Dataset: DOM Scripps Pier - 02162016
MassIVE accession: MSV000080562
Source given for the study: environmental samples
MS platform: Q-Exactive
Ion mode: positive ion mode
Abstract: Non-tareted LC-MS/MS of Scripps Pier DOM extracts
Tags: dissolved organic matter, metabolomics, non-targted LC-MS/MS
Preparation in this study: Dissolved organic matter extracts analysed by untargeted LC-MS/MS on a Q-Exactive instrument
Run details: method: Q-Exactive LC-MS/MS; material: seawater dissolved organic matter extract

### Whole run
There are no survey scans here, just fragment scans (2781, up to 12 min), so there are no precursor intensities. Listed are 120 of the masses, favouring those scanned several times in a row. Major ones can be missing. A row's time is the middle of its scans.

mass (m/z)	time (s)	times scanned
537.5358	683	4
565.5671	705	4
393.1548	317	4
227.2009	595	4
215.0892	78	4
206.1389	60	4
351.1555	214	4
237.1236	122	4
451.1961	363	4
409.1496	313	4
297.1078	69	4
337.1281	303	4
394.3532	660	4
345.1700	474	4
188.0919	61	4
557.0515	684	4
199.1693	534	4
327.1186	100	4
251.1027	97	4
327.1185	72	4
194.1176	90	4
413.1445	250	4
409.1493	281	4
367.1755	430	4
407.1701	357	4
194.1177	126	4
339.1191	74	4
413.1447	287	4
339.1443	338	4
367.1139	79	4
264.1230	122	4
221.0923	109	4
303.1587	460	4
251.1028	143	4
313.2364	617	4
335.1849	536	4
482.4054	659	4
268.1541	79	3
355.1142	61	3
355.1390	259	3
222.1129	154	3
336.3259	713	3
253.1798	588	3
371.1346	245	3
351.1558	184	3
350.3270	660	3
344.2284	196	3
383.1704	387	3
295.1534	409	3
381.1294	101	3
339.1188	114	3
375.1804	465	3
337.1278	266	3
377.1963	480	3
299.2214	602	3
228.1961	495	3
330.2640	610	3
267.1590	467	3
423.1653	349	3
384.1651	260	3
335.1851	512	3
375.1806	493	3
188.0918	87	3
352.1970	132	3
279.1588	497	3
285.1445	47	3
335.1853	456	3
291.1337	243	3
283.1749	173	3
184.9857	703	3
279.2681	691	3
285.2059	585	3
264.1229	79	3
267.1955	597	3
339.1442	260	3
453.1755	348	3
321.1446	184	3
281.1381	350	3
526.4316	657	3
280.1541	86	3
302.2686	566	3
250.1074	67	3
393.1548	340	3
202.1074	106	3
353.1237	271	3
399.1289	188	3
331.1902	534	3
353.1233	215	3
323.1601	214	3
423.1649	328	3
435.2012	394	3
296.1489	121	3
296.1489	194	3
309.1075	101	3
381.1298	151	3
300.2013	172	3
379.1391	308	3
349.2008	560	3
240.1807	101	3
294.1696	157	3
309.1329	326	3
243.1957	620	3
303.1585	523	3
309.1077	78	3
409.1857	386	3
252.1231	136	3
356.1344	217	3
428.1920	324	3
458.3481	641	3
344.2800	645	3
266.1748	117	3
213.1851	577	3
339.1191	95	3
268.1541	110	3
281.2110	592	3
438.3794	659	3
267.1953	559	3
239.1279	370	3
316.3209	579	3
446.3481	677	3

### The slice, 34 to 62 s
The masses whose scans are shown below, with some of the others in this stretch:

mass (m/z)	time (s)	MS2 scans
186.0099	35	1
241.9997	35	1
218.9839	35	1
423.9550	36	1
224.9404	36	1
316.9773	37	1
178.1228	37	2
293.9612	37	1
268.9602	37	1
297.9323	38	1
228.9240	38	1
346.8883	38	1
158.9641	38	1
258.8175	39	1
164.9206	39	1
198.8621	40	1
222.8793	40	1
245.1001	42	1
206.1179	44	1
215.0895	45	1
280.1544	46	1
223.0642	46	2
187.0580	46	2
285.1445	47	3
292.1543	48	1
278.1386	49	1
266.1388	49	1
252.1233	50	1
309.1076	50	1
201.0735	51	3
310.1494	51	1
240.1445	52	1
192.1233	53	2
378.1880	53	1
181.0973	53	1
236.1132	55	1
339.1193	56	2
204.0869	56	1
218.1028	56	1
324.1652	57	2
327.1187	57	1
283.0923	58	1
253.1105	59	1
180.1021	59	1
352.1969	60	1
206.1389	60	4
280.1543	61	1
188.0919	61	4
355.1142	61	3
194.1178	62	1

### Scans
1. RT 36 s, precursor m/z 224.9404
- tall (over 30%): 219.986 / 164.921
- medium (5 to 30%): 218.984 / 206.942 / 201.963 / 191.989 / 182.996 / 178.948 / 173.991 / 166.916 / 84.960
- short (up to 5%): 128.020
Likely inorganic or metal-containing ion.

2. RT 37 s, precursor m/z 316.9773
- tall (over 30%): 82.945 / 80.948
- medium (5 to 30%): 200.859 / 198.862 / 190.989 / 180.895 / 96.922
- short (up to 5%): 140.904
Likely inorganic or metal-containing ion.

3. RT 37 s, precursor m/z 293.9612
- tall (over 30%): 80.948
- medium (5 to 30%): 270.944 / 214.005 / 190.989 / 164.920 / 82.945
Likely inorganic or metal-containing ion.

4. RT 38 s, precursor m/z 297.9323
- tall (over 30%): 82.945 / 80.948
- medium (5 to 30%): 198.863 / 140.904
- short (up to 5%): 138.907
Likely inorganic or metal-containing ion.

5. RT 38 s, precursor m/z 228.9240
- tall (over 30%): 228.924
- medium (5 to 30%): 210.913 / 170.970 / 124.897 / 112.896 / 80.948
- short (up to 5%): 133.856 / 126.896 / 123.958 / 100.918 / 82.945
Likely inorganic or metal-containing ion.

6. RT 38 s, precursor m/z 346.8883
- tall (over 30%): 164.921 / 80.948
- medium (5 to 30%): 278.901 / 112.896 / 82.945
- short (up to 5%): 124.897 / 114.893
Likely inorganic or metal-containing ion.

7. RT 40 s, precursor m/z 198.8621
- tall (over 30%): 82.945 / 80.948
Likely inorganic or metal-containing ion.

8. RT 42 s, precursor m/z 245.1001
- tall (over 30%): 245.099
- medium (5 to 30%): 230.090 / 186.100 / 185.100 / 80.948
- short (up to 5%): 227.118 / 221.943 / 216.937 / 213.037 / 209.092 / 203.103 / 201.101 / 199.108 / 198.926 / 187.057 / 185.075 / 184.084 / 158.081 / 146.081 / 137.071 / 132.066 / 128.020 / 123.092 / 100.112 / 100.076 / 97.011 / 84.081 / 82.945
Fragments with one fitting formula: 137.071 C7H9N2O+, 123.092 C7H11N2+, 84.081 C5H10N+.

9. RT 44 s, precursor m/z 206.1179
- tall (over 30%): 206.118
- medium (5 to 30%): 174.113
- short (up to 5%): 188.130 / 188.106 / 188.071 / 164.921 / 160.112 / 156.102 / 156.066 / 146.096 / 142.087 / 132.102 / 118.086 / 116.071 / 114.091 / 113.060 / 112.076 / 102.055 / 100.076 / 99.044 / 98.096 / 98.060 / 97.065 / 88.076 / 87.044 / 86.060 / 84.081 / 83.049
Tentative composition C12H16NO2+.
Peaks: 206.118 C12H16NO2+ (precursor); 188.106 C12H14NO+; 160.112 C11H14N+; 156.102 C8H14NO2+; 146.096 C10H12N+; 142.087 C7H12NO2+; 118.086 C5H12NO2+; 116.071 C5H10NO2+; 114.091 C6H12NO+; 113.060 C6H9O2+; 112.076 C6H10NO+; 102.055 C4H8NO2+; 100.076 C5H10NO+; 99.044 C5H7O2+; 98.096 C6H12N+; 98.060 C5H8NO+; 97.065 C6H9O+; 88.076 C4H10NO+; 87.044 C4H7O2+; 86.060 C4H8NO+; 84.081 C5H10N+; 83.049 C5H7O+

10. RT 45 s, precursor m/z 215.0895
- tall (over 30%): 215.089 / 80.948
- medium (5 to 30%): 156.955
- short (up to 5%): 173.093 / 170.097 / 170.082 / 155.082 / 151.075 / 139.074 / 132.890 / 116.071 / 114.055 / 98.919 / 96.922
Tentative composition C8H16NaO5+. This spectrum alone may not be enough to confirm it.

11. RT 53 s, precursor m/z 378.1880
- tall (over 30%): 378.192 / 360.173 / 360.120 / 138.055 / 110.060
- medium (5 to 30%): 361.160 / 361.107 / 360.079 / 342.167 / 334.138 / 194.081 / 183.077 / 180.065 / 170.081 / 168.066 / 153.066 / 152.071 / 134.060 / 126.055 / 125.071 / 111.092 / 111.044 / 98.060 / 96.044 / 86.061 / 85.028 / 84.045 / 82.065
Losses from the precursor: 2 H2O to 342.167. Fragments with one fitting formula: 170.081 C8H12NO3+, 168.066 C8H10NO3+, 153.066 C7H9N2O2+, 152.071 C8H10NO2+, 138.055 C7H8NO2+, 126.055 C6H8NO2+, 125.071 C6H9N2O+, 111.092 C6H11N2+, 111.044 C6H7O2+, 110.060 C6H8NO+, 98.060 C5H8NO+, 96.044 C5H6NO+, 86.061 C4H8NO+, 85.028 C4H5O2+, 84.045 C4H6NO+, 82.065 C5H8N+. Possible markers: 84.045 (glutamate or glutamine fragment).

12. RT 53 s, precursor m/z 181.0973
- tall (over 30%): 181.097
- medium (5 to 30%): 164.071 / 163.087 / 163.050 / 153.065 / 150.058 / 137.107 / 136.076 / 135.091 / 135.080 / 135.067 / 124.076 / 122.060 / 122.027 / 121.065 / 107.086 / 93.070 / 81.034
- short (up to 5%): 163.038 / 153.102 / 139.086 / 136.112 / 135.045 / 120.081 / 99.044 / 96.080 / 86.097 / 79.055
The ion is C9H13N2O2+.
Peaks: 181.097 C9H13N2O2+ (precursor); 164.071 C9H10NO2+; 163.087 C9H11N2O+; 153.102 C8H13N2O+; 153.065 C7H9N2O2+; 139.086 C7H11N2O+; 137.107 C8H13N2+; 136.076 C8H10NO+; 135.091 C8H11N2+; 135.067 C8H9NO+•; 124.076 C7H10NO+; 122.060 C7H8NO+; 121.065 C8H9O+; 120.081 C8H10N+; 107.086 C8H11+; 99.044 C5H7O2+; 96.080 C6H10N+; 93.070 C7H9+; 81.034 C5H5O+; 79.055 C6H7+

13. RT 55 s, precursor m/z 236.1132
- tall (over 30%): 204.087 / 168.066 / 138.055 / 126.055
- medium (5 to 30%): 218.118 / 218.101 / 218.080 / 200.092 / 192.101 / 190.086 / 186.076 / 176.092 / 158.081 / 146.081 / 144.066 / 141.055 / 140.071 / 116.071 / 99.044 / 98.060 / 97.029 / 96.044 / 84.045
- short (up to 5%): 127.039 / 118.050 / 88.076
Likely Methyl 2-acetamido-2-deoxy-glucopyranoside, COC1OC(CO)C(O)C(O)C1NC(C)=O or a close isomer (C9H17NO6, [M+H]+). Likely class: Organooxygen compounds.
Peaks: 204.087 C8H14NO5+; 200.092 C9H14NO4+; 186.076 C8H12NO4+; 176.092 C7H14NO4+; 168.066 C8H10NO3+; 158.081 C7H12NO3+; 146.081 C6H12NO3+; 144.066 C6H10NO3+; 141.055 C7H9O3+; 140.071 C7H10NO2+; 138.055 C7H8NO2+; 127.039 C6H7O3+; 126.055 C6H8NO2+; 118.050 C4H8NO3+; 116.071 C5H10NO2+; 99.044 C5H7O2+; 98.060 C5H8NO+; 97.029 C5H5O2+; 96.044 C5H6NO+; 88.076 C4H10NO+; 84.045 C4H6NO+

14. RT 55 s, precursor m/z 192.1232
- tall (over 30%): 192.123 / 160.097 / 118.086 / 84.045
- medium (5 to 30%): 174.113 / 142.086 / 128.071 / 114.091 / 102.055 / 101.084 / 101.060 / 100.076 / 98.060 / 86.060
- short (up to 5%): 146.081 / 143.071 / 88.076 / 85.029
The ion is C8H18NO4+. Likely class: Organooxygen compounds.
Peaks: 192.123 C8H18NO4+ (precursor); 174.113 C8H16NO3+; 160.097 C7H14NO3+; 146.081 C6H12NO3+; 143.071 C7H11O3+; 142.086 C7H12NO2+; 128.071 C6H10NO2+; 118.086 C5H12NO2+; 114.091 C6H12NO+; 102.055 C4H8NO2+; 101.060 C5H9O2+; 100.076 C5H10NO+; 98.060 C5H8NO+; 88.076 C4H10NO+; 86.060 C4H8NO+; 85.029 C4H5O2+; 84.045 C4H6NO+

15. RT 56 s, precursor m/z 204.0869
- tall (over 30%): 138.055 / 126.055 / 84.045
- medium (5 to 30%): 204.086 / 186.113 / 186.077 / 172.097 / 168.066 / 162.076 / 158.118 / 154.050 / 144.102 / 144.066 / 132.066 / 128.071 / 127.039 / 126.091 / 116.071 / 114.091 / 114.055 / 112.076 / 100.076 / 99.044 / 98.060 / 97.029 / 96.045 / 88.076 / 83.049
The ion is C8H14NO5+. Possibly formed in the source.
Peaks: 204.086 C8H14NO5+ (precursor); 186.077 C8H12NO4+; 168.066 C8H10NO3+; 162.076 C6H12NO4+; 154.050 C7H8NO3+; 144.066 C6H10NO3+; 138.055 C7H8NO2+; 132.066 C5H10NO3+; 128.071 C6H10NO2+; 127.039 C6H7O3+; 126.091 C7H12NO+; 126.055 C6H8NO2+; 116.071 C5H10NO2+; 114.091 C6H12NO+; 114.055 C5H8NO2+; 112.076 C6H10NO+; 100.076 C5H10NO+; 99.044 C5H7O2+; 98.060 C5H8NO+; 97.029 C5H5O2+; 96.045 C5H6NO+; 88.076 C4H10NO+; 84.045 C4H6NO+; 83.049 C5H7O+

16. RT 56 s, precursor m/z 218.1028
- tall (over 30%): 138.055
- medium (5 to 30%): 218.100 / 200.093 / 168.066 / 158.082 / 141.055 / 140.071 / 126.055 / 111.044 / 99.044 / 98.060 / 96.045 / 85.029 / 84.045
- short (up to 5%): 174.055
Elutes with scan 13, and together they fit one molecule, C9H17NO6, as [M+H]+ there and [M+H-H2O]+ here. So this ion is probably C9H16NO5+.
Peaks: 218.100 C9H16NO5+ (precursor); 200.093 C9H14NO4+; 168.066 C8H10NO3+; 158.082 C7H12NO3+; 141.055 C7H9O3+; 140.071 C7H10NO2+; 138.055 C7H8NO2+; 126.055 C6H8NO2+; 111.044 C6H7O2+; 99.044 C5H7O2+; 98.060 C5H8NO+; 96.045 C5H6NO+; 85.029 C4H5O2+; 84.045 C4H6NO+

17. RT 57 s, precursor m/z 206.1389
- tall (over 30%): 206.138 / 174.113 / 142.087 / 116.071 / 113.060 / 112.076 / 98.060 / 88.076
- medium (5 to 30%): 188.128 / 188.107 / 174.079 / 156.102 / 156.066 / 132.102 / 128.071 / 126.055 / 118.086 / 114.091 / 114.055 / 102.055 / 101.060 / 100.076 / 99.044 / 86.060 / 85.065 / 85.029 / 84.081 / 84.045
The ion is C9H20NO4+.
Peaks: 206.138 C9H20NO4+ (precursor); 188.128 C9H18NO3+; 174.113 C8H16NO3+; 156.102 C8H14NO2+; 142.087 C7H12NO2+; 132.102 C6H14NO2+; 128.071 C6H10NO2+; 126.055 C6H8NO2+; 118.086 C5H12NO2+; 116.071 C5H10NO2+; 114.091 C6H12NO+; 113.060 C6H9O2+; 112.076 C6H10NO+; 102.055 C4H8NO2+; 101.060 C5H9O2+; 100.076 C5H10NO+; 99.044 C5H7O2+; 98.060 C5H8NO+; 88.076 C4H10NO+; 86.060 C4H8NO+; 85.065 C5H9O+; 85.029 C4H5O2+; 84.081 C5H10N+; 84.045 C4H6NO+

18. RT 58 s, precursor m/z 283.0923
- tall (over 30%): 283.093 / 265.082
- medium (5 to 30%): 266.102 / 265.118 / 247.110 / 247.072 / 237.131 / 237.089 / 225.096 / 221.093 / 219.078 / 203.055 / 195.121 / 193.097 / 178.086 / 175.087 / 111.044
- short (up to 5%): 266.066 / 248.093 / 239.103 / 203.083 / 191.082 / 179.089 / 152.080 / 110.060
Likely formula C12H14N2O6 ([M+H]+, ion C12H15N2O6+).
Peaks: 283.093 C12H15N2O6+ (precursor); 266.066 C12H12NO6+; 265.082 C12H13N2O5+; 247.072 C12H11N2O4+; 239.103 C11H15N2O4+; 221.093 C11H13N2O3+; 203.083 C11H11N2O2+; 203.055 C8H11O6+; 193.097 C10H13N2O2+; 191.082 C10H11N2O2+; 178.086 C10H12NO2+; 175.087 C10H11N2O+; 111.044 C6H7O2+; 110.060 C6H8NO+

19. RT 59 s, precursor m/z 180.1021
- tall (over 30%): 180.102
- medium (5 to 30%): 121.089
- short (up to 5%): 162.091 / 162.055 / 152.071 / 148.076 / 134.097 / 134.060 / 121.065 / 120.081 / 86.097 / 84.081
The ion is C10H14NO2+.
Peaks: 180.102 C10H14NO2+ (precursor); 162.091 C10H12NO+; 152.071 C8H10NO2+; 148.076 C9H10NO+; 134.097 C9H12N+; 134.060 C8H8NO+; 121.089 C8H11N+•; 121.065 C8H9O+; 120.081 C8H10N+; 84.081 C5H10N+

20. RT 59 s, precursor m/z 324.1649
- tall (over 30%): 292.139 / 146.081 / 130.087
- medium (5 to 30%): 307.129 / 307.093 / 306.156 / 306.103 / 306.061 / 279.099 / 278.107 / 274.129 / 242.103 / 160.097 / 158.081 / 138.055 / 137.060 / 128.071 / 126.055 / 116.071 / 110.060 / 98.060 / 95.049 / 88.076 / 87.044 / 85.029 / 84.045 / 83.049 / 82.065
The ion is C13H26NO8+. Likely class: Organooxygen compounds.
Peaks: 306.156 C13H24NO7+; 292.139 C12H22NO7+; 274.129 C12H20NO6+; 242.103 C11H16NO5+; 160.097 C7H14NO3+; 158.081 C7H12NO3+; 146.081 C6H12NO3+; 138.055 C7H8NO2+; 137.060 C8H9O2+; 130.087 C6H12NO2+; 128.071 C6H10NO2+; 126.055 C6H8NO2+; 116.071 C5H10NO2+; 110.060 C6H8NO+; 98.060 C5H8NO+; 95.049 C6H7O+; 88.076 C4H10NO+; 87.044 C4H7O2+; 85.029 C4H5O2+; 84.045 C4H6NO+; 83.049 C5H7O+; 82.065 C5H8N+

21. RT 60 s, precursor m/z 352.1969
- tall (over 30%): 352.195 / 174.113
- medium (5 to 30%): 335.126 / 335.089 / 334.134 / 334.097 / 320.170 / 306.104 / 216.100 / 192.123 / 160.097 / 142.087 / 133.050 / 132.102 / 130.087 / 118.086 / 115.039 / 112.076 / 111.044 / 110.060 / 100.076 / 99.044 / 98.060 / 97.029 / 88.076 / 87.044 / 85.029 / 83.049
Likely formula C15H29NO8 ([M+H]+, ion C15H30NO8+). Likely class: Organooxygen compounds.
Peaks: 352.195 C15H30NO8+ (precursor); 320.170 C14H26NO7+; 192.123 C8H18NO4+; 174.113 C8H16NO3+; 160.097 C7H14NO3+; 142.087 C7H12NO2+; 133.050 C5H9O4+; 132.102 C6H14NO2+; 130.087 C6H12NO2+; 118.086 C5H12NO2+; 115.039 C5H7O3+; 112.076 C6H10NO+; 111.044 C6H7O2+; 110.060 C6H8NO+; 100.076 C5H10NO+; 99.044 C5H7O2+; 98.060 C5H8NO+; 97.029 C5H5O2+; 88.076 C4H10NO+; 87.044 C4H7O2+; 85.029 C4H5O2+; 83.049 C5H7O+

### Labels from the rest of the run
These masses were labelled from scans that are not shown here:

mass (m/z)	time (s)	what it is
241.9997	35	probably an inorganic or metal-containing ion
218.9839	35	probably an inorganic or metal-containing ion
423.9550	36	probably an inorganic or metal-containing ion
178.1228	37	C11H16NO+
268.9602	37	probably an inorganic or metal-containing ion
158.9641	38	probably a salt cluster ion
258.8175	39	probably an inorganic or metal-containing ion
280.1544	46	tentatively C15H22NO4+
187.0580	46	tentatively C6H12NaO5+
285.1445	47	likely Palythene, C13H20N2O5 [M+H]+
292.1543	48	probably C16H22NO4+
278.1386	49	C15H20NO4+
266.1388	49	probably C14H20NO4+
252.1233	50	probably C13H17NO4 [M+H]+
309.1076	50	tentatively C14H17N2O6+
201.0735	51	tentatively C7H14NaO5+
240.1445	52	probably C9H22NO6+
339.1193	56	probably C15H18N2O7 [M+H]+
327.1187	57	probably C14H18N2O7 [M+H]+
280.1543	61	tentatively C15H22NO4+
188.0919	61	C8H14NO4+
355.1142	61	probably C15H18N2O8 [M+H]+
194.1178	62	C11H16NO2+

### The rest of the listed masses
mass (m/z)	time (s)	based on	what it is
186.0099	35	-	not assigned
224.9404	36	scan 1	probably an inorganic or metal-containing ion
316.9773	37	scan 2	probably an inorganic or metal-containing ion
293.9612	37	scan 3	probably an inorganic or metal-containing ion
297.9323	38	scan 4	probably an inorganic or metal-containing ion
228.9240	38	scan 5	probably an inorganic or metal-containing ion
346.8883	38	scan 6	probably an inorganic or metal-containing ion
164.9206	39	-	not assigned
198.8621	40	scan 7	probably an inorganic or metal-containing ion
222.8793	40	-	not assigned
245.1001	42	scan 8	not assigned
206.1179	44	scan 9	tentatively C12H16NO2+
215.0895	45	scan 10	tentatively C8H16NaO5+
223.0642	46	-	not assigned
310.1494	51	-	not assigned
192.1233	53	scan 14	C8H18NO4+
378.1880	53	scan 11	not assigned
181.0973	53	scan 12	C9H13N2O2+
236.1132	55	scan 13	likely Methyl 2-acetamido-2-deoxy-glucopyranoside or an isomer, C9H17NO6 [M+H]+
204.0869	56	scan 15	C8H14NO5+
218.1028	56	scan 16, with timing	probably [M+H-H2O]+ of the molecule that gives 236.1132 (likely Methyl 2-acetamido-2-deoxy-glucopyranoside or an isomer)
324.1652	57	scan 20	C13H26NO8+
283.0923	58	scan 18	probably C12H14N2O6 [M+H]+
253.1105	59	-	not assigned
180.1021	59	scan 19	C10H14NO2+
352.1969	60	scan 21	probably C15H29NO8 [M+H]+
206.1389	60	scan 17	C9H20NO4+

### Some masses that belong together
- At 55 s, 2 masses probably come from one molecule, likely Methyl 2-acetamido-2-deoxy-glucopyranoside or an isomer (C9H17NO6): 236.1132 [M+H]+ and 218.1028 [M+H-H2O]+.